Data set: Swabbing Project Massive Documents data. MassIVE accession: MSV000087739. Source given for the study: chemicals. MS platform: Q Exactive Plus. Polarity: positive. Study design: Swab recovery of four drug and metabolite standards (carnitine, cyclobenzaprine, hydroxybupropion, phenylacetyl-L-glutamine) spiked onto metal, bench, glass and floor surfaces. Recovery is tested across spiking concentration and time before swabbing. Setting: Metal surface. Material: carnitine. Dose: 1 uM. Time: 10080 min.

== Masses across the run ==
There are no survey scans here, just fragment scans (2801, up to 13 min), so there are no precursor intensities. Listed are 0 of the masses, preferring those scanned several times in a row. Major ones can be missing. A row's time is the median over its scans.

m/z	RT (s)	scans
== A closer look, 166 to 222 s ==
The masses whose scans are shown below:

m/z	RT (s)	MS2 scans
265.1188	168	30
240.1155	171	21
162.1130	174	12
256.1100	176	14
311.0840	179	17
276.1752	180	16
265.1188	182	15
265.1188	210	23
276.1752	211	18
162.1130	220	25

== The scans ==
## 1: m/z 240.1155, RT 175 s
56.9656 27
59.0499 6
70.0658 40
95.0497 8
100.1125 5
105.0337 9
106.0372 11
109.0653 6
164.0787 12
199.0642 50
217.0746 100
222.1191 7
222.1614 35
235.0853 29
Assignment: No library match. Formula: undetermined. Fragments with one fitting formula: 100.1125 C6H14N+, 70.0658 C4H8N+, 59.0499 C3H7O+. Possible markers: 70.0658 (proline immonium).

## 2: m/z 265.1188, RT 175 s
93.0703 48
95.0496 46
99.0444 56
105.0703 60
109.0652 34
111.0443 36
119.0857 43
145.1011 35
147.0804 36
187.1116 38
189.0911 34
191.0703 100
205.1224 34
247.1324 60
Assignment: Likely Phenylacetylglutamine, NC(=O)CCC(NC(=O)Cc1ccccc1)C(=O)O (C13H16N2O4, [M+H]+). Estimated probability 0.75. Likely class: Carboxylic acids and derivatives. A better scan would help confirm this.
Possible structures for C13H16N2O4 [M+H]+ (probability):
- Phenylacetylglutamine, NC(=O)CCC(NC(=O)Cc1ccccc1)C(=O)O: 75%
- something else: 25%
Assigned peaks:
- 93.0703 = C7H9+ (piece *Cc1ccccc1)
- 95.0496 = C6H7O+
- 99.0444 = C5H7O2+
- 105.0703 = C8H9+
- 109.0652 = C7H9O+
- 111.0443 = C6H7O2+
- 119.0857 = C9H11+
- 145.1011 = C11H13+
- 147.0804 = C10H11O+
- 189.0911 = C12H13O2+ (CH4N2O2 lost)
- 191.0703 = C11H11O3+ (C2H6N2O lost)

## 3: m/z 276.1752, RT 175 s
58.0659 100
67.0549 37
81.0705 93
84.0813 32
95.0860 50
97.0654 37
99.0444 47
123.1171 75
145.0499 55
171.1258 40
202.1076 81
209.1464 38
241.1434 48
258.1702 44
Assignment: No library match. Formula: undetermined. Fragments with one fitting formula: 123.1171 C9H15+, 97.0654 C6H9O+, 95.0860 C7H11+, 84.0813 C5H10N+, 81.0705 C6H9+, 67.0549 C5H7+, 58.0659 C3H8N+. Possible markers: 84.0813 (lysine or pipecolate immonium).

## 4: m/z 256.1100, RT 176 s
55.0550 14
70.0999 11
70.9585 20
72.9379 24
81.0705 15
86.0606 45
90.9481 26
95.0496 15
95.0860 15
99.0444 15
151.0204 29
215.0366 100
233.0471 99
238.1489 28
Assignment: Probably not a sample metabolite as such: iron adduct ion, FeC10H25O2Na+. Estimated probability 0.64.

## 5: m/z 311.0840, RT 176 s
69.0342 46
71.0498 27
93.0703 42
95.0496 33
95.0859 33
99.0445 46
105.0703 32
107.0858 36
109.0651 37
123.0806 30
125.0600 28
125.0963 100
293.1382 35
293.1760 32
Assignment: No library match. Formula candidates: C19H16ClO2+, score 0.37; C18H16O3P+, score 0.33. Fragments with one fitting formula: 107.0858 C8H11+, 105.0703 C8H9+, 95.0859 C7H11+, 93.0703 C7H9+, 71.0498 C4H7O+, 69.0342 C4H5O+.

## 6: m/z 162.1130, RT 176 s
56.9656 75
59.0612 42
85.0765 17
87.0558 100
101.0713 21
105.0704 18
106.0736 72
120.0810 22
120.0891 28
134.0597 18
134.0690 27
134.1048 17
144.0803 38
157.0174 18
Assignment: Ion formula probably C7H16NO3+. Some main peaks are unassigned, so the spectrum may be mixed.

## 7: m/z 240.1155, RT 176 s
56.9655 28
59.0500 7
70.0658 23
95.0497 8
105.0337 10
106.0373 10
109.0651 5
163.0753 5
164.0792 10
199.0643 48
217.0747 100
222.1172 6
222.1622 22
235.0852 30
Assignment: Reads as metal adduct ion. Estimated probability 0.68.

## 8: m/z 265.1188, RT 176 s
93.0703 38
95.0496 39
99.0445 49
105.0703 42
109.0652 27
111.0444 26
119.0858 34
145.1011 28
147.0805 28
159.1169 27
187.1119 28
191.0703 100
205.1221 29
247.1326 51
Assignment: Likely Phenylacetylglutamine, NC(=O)CCC(NC(=O)Cc1ccccc1)C(=O)O (C13H16N2O4, [M+H]+). A better scan would help confirm this. Estimated probability 0.75.
Possible structures for C13H16N2O4 [M+H]+ (probability):
- Phenylacetylglutamine, NC(=O)CCC(NC(=O)Cc1ccccc1)C(=O)O: 75%
- something else: 25%
Assigned peaks:
- 93.0703 = C7H9+ (piece *Cc1ccccc1)
- 95.0496 = C6H7O+
- 99.0445 = C5H7O2+
- 105.0703 = C8H9+
- 109.0652 = C7H9O+
- 111.0444 = C6H7O2+
- 119.0858 = C9H11+
- 145.1011 = C11H13+
- 147.0805 = C10H11O+
- 159.1169 = C12H15+
- 191.0703 = C11H11O3+ (C2H6N2O lost)

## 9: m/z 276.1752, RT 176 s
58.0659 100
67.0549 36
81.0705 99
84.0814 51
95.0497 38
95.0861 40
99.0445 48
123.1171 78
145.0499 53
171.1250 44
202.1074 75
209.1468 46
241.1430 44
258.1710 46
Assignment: Ion formula probably C20H22N+. The call may need more than this one scan. Some main peaks are unassigned, so the spectrum may be mixed.

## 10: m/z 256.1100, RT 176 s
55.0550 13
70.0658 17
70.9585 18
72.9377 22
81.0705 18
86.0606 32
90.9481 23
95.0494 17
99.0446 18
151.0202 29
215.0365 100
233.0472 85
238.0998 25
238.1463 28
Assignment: Probably not a sample metabolite as such: iron adduct ion, FeC10H25O2Na+. Estimated probability 0.81.

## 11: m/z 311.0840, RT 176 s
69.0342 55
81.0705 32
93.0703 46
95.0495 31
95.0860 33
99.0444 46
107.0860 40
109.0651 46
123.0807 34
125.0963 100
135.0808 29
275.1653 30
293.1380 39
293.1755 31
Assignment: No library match. Formula candidates: C19H16ClO2+, score 0.36; C18H16O3P+, score 0.34. Fragments with one fitting formula: 107.0860 C8H11+, 95.0860 C7H11+, 93.0703 C7H9+, 81.0705 C6H9+, 69.0342 C4H5O+.

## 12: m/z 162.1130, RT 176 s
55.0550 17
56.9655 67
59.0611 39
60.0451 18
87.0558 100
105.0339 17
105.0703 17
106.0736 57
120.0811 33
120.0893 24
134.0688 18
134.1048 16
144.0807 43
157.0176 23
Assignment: Ion formula probably C7H16NO3+. Some main peaks are unassigned, so the spectrum may be mixed.

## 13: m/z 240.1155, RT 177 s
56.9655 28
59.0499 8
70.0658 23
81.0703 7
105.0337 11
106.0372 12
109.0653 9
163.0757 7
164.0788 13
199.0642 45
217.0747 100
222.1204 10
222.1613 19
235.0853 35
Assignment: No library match. Formula: undetermined. Fragments with one fitting formula: 81.0703 C6H9+, 70.0658 C4H8N+, 59.0499 C3H7O+. Possible markers: 70.0658 (proline immonium).

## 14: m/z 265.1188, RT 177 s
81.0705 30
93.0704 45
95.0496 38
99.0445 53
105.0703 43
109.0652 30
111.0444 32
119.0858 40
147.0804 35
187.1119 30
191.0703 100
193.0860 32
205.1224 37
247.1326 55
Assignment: Likely Phenylacetylglutamine, NC(=O)CCC(NC(=O)Cc1ccccc1)C(=O)O (C13H16N2O4, [M+H]+). A better scan would help confirm this. Estimated probability 0.75.
Possible structures for C13H16N2O4 [M+H]+ (probability):
- Phenylacetylglutamine, NC(=O)CCC(NC(=O)Cc1ccccc1)C(=O)O: 75%
- something else: 25%
Assigned peaks:
- 81.0705 = C6H9+
- 93.0704 = C7H9+ (piece *Cc1ccccc1)
- 95.0496 = C6H7O+
- 99.0445 = C5H7O2+
- 105.0703 = C8H9+
- 109.0652 = C7H9O+
- 111.0444 = C6H7O2+
- 119.0858 = C9H11+
- 147.0804 = C10H11O+
- 191.0703 = C11H11O3+ (C2H6N2O lost)
- 193.0860 = C11H13O3+ (C2H4N2O lost)

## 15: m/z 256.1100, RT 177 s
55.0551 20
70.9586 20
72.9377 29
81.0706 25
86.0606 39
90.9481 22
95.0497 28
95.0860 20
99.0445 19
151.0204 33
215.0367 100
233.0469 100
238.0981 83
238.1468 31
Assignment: Probably not a sample metabolite as such: iron adduct ion, FeC10H25O2Na+. Estimated probability 0.81.

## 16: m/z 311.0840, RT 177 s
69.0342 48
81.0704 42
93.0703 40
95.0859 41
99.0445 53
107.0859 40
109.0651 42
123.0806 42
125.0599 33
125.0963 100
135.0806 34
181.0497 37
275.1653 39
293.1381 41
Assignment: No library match. Formula candidates: C18H16O3P+, score 0.32; C19H16ClO2+, score 0.11. Fragments with one fitting formula: 107.0859 C8H11+, 95.0859 C7H11+, 93.0703 C7H9+, 81.0704 C6H9+, 69.0342 C4H5O+.

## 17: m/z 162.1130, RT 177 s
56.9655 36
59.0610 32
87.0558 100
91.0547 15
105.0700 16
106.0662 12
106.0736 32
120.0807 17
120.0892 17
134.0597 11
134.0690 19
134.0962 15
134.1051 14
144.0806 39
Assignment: Ion formula probably C7H16NO3+. Some main peaks are unassigned, so the spectrum may be mixed.

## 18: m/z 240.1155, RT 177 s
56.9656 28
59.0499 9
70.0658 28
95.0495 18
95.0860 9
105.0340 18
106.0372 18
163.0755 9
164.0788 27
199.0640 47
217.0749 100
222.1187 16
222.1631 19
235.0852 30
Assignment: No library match. Formula: undetermined. Fragments with one fitting formula: 95.0860 C7H11+, 70.0658 C4H8N+, 59.0499 C3H7O+. Possible markers: 70.0658 (proline immonium).

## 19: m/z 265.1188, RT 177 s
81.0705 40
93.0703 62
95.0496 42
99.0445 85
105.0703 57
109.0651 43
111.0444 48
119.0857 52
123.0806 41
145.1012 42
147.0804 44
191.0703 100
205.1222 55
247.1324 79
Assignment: Likely Phenylacetylglutamine, NC(=O)CCC(NC(=O)Cc1ccccc1)C(=O)O (C13H16N2O4, [M+H]+). Estimated probability 0.75. Likely class: Carboxylic acids and derivatives. A better scan would help confirm this.
Possible structures for C13H16N2O4 [M+H]+ (probability):
- Phenylacetylglutamine, NC(=O)CCC(NC(=O)Cc1ccccc1)C(=O)O: 75%
- something else: 25%
Assigned peaks:
- 81.0705 = C6H9+
- 93.0703 = C7H9+ (piece *Cc1ccccc1)
- 95.0496 = C6H7O+
- 99.0445 = C5H7O2+
- 105.0703 = C8H9+
- 109.0651 = C7H9O+
- 111.0444 = C6H7O2+
- 119.0857 = C9H11+
- 123.0806 = C8H11O+
- 145.1012 = C11H13+
- 147.0804 = C10H11O+
- 191.0703 = C11H11O3+ (C2H6N2O lost)

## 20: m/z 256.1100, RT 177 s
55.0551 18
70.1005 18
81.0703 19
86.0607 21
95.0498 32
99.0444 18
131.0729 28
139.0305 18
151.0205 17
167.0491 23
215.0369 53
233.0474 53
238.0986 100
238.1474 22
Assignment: Probably not a sample metabolite as such: iron adduct ion, FeC10H25O2Na+. Estimated probability 0.81.

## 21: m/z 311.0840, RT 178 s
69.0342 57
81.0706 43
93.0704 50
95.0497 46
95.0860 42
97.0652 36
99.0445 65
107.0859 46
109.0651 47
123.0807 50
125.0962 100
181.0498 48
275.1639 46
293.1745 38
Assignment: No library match. Formula candidates: C18H16O3P+, score 0.42; C19H16ClO2+, score 0.12. Fragments with one fitting formula: 107.0859 C8H11+, 95.0860 C7H11+, 93.0704 C7H9+, 81.0706 C6H9+, 69.0342 C4H5O+.

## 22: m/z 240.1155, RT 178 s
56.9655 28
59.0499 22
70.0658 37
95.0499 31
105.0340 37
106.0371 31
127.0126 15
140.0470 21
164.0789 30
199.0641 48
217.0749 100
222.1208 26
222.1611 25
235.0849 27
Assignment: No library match. Formula: undetermined. Fragments with one fitting formula: 95.0499 C6H7O+, 70.0658 C4H8N+, 59.0499 C3H7O+. Possible markers: 70.0658 (proline immonium).

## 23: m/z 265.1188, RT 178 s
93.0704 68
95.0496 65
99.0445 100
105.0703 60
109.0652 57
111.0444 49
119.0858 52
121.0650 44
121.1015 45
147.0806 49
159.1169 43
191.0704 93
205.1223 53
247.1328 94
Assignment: Likely Phenylacetylglutamine, NC(=O)CCC(NC(=O)Cc1ccccc1)C(=O)O (C13H16N2O4, [M+H]+). A better scan would help confirm this. Estimated probability 0.75.
Possible structures for C13H16N2O4 [M+H]+ (probability):
- Phenylacetylglutamine, NC(=O)CCC(NC(=O)Cc1ccccc1)C(=O)O: 75%
- something else: 25%
Assigned peaks:
- 93.0704 = C7H9+ (piece *Cc1ccccc1)
- 95.0496 = C6H7O+
- 99.0445 = C5H7O2+
- 105.0703 = C8H9+
- 109.0652 = C7H9O+
- 111.0444 = C6H7O2+
- 119.0858 = C9H11+
- 121.0650 = C8H9O+ (piece *C(=O)Cc1ccccc1)
- 121.1015 = C9H13+
- 147.0806 = C10H11O+
- 159.1169 = C12H15+
- 191.0704 = C11H11O3+ (C2H6N2O lost)

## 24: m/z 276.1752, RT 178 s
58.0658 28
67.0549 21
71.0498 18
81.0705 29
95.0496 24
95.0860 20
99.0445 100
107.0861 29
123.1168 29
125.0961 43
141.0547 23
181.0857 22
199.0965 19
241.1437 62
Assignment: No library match. Formula: undetermined. Fragments with one fitting formula: 123.1168 C9H15+, 95.0860 C7H11+, 81.0705 C6H9+, 71.0498 C4H7O+, 67.0549 C5H7+, 58.0658 C3H8N+.

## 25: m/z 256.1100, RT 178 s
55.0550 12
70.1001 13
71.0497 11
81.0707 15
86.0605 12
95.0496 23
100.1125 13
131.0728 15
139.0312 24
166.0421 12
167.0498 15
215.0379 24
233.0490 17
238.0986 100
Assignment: Likely formula C13H18ClNO2 ([M+H]+, ion C13H19ClNO2+). Estimated probability 0.95.
Possible structures for C13H18ClNO2 [M+H]+ (probability):
- Radafaxine, CC1NC(C)(C)COC1(O)c1cccc(Cl)c1: 8%
- hydroxybupropion, CC(NC(C)(C)CO)C(=O)c1cccc(Cl)c1: 6%
- something else: 86%
Assigned peaks:
- 55.0550 = C4H7+
- 71.0497 = C4H7O+
- 81.0707 = C6H9+
- 86.0605 = C4H8NO+
- 95.0496 = C6H7O+
- 100.1125 = C6H14N+
- 131.0728 = C9H9N+•
- 139.0312 = C8H8Cl+
- 166.0421 = C9H9ClN+ (C4H10O2 lost)
- 167.0498 = C9H10ClN+•
- 238.0986 = C13H17ClNO+ (H2O lost)

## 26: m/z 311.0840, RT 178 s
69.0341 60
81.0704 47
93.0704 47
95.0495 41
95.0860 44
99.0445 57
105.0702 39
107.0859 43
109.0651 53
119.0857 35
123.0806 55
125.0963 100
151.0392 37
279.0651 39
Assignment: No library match. Formula candidates: C18H16O3P+, score 0.42. Fragments with one fitting formula: 119.0857 C9H11+, 107.0859 C8H11+, 105.0702 C8H9+, 95.0860 C7H11+, 93.0704 C7H9+, 81.0704 C6H9+, 69.0341 C4H5O+.

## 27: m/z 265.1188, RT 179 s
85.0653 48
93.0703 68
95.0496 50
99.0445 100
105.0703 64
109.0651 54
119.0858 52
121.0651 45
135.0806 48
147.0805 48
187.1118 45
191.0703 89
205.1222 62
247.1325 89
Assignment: Likely Phenylacetylglutamine, NC(=O)CCC(NC(=O)Cc1ccccc1)C(=O)O (C13H16N2O4, [M+H]+). A better scan would help confirm this. Estimated probability 0.75.
Possible structures for C13H16N2O4 [M+H]+ (probability):
- Phenylacetylglutamine, NC(=O)CCC(NC(=O)Cc1ccccc1)C(=O)O: 75%
- something else: 25%
Assigned peaks:
- 85.0653 = C5H9O+
- 93.0703 = C7H9+ (piece *Cc1ccccc1)
- 95.0496 = C6H7O+
- 99.0445 = C5H7O2+
- 105.0703 = C8H9+
- 109.0651 = C7H9O+
- 119.0858 = C9H11+
- 121.0651 = C8H9O+ (piece *C(=O)Cc1ccccc1)
- 135.0806 = C9H11O+
- 147.0805 = C10H11O+
- 191.0703 = C11H11O3+ (C2H6N2O lost)

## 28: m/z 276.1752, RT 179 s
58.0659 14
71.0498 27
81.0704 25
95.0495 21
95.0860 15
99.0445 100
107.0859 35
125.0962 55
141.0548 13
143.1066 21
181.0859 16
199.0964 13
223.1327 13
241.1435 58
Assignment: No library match. Formula: undetermined. Fragments with one fitting formula: 95.0860 C7H11+, 81.0704 C6H9+, 71.0498 C4H7O+, 58.0659 C3H8N+.

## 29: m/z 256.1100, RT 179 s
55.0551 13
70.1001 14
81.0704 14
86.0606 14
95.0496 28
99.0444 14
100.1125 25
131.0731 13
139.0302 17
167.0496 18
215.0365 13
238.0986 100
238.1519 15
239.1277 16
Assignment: Likely formula C13H18ClNO2 ([M+H]+, ion C13H19ClNO2+). A better scan would help confirm this. Estimated probability 0.85.
Possible structures for C13H18ClNO2 [M+H]+ (probability):
- Radafaxine, CC1NC(C)(C)COC1(O)c1cccc(Cl)c1: 7%
- hydroxybupropion, CC(NC(C)(C)CO)C(=O)c1cccc(Cl)c1: 5%
- something else: 88%
Assigned peaks:
- 55.0551 = C4H7+
- 81.0704 = C6H9+
- 86.0606 = C4H8NO+
- 95.0496 = C6H7O+
- 99.0444 = C5H7O2+
- 100.1125 = C6H14N+
- 131.0731 = C9H9N+•
- 139.0302 = C8H8Cl+
- 167.0496 = C9H10ClN+•
- 238.0986 = C13H17ClNO+ (H2O lost)

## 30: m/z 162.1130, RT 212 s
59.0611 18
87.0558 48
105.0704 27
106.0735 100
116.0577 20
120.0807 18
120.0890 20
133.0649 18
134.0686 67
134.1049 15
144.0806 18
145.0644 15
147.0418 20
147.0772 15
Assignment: Ion formula C7H16NO3+; adduct and structure open. A better scan would help confirm this. Some main peaks are unassigned, so the spectrum may be mixed.

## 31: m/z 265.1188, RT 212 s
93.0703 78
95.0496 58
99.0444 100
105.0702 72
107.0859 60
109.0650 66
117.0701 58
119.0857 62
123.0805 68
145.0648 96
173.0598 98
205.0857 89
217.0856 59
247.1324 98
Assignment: Ion formula probably C13H17N2O4+. Estimated probability 0.60.
Assigned peaks:
- 93.0703 = C7H9+
- 95.0496 = C6H7O+
- 99.0444 = C5H7O2+
- 105.0702 = C8H9+
- 107.0859 = C8H11+
- 109.0650 = C7H9O+
- 117.0701 = C9H9+
- 119.0857 = C9H11+
- 123.0805 = C8H11O+
- 145.0648 = C10H9O+
- 173.0598 = C11H9O2+ (C2H8N2O2 lost)
- 205.0857 = C12H13O3+ (CH4N2O lost)

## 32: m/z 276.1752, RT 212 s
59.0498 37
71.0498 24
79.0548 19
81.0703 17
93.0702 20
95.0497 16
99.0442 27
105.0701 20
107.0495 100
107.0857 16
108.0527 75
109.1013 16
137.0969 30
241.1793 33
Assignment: Ion formula probably C20H22N+. The call may need more than this one scan. Some main peaks are unassigned, so the spectrum may be mixed.

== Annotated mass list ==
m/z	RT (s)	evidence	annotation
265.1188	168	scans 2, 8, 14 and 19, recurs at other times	likely Phenylacetylglutamine, C13H16N2O4 [M+H]+ (perhaps background, or a peak's tail)
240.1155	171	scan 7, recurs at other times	probably a metal adduct ion (perhaps background, or a peak's tail)
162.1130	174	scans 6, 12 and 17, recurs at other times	tentatively C7H16NO3+ (the spectrum may be mixed) (perhaps background, or a peak's tail)
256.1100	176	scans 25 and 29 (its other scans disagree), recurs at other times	probably C13H18ClNO2 [M+H]+ (perhaps background, or a peak's tail)
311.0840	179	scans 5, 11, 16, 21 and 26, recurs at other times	no label (perhaps background, or a peak's tail)
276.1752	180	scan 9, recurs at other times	tentatively C20H22N+ (the spectrum may be mixed) (perhaps background, or a peak's tail)
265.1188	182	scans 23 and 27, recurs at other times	likely Phenylacetylglutamine, C13H16N2O4 [M+H]+ (perhaps background, or a peak's tail)
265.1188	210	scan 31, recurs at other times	tentatively C13H17N2O4+ (perhaps background, or a peak's tail)
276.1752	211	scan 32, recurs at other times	tentatively C20H22N+ (the spectrum may be mixed) (perhaps background, or a peak's tail)
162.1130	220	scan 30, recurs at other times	probably C7H16NO3+ (the spectrum may be mixed) (perhaps background, or a peak's tail)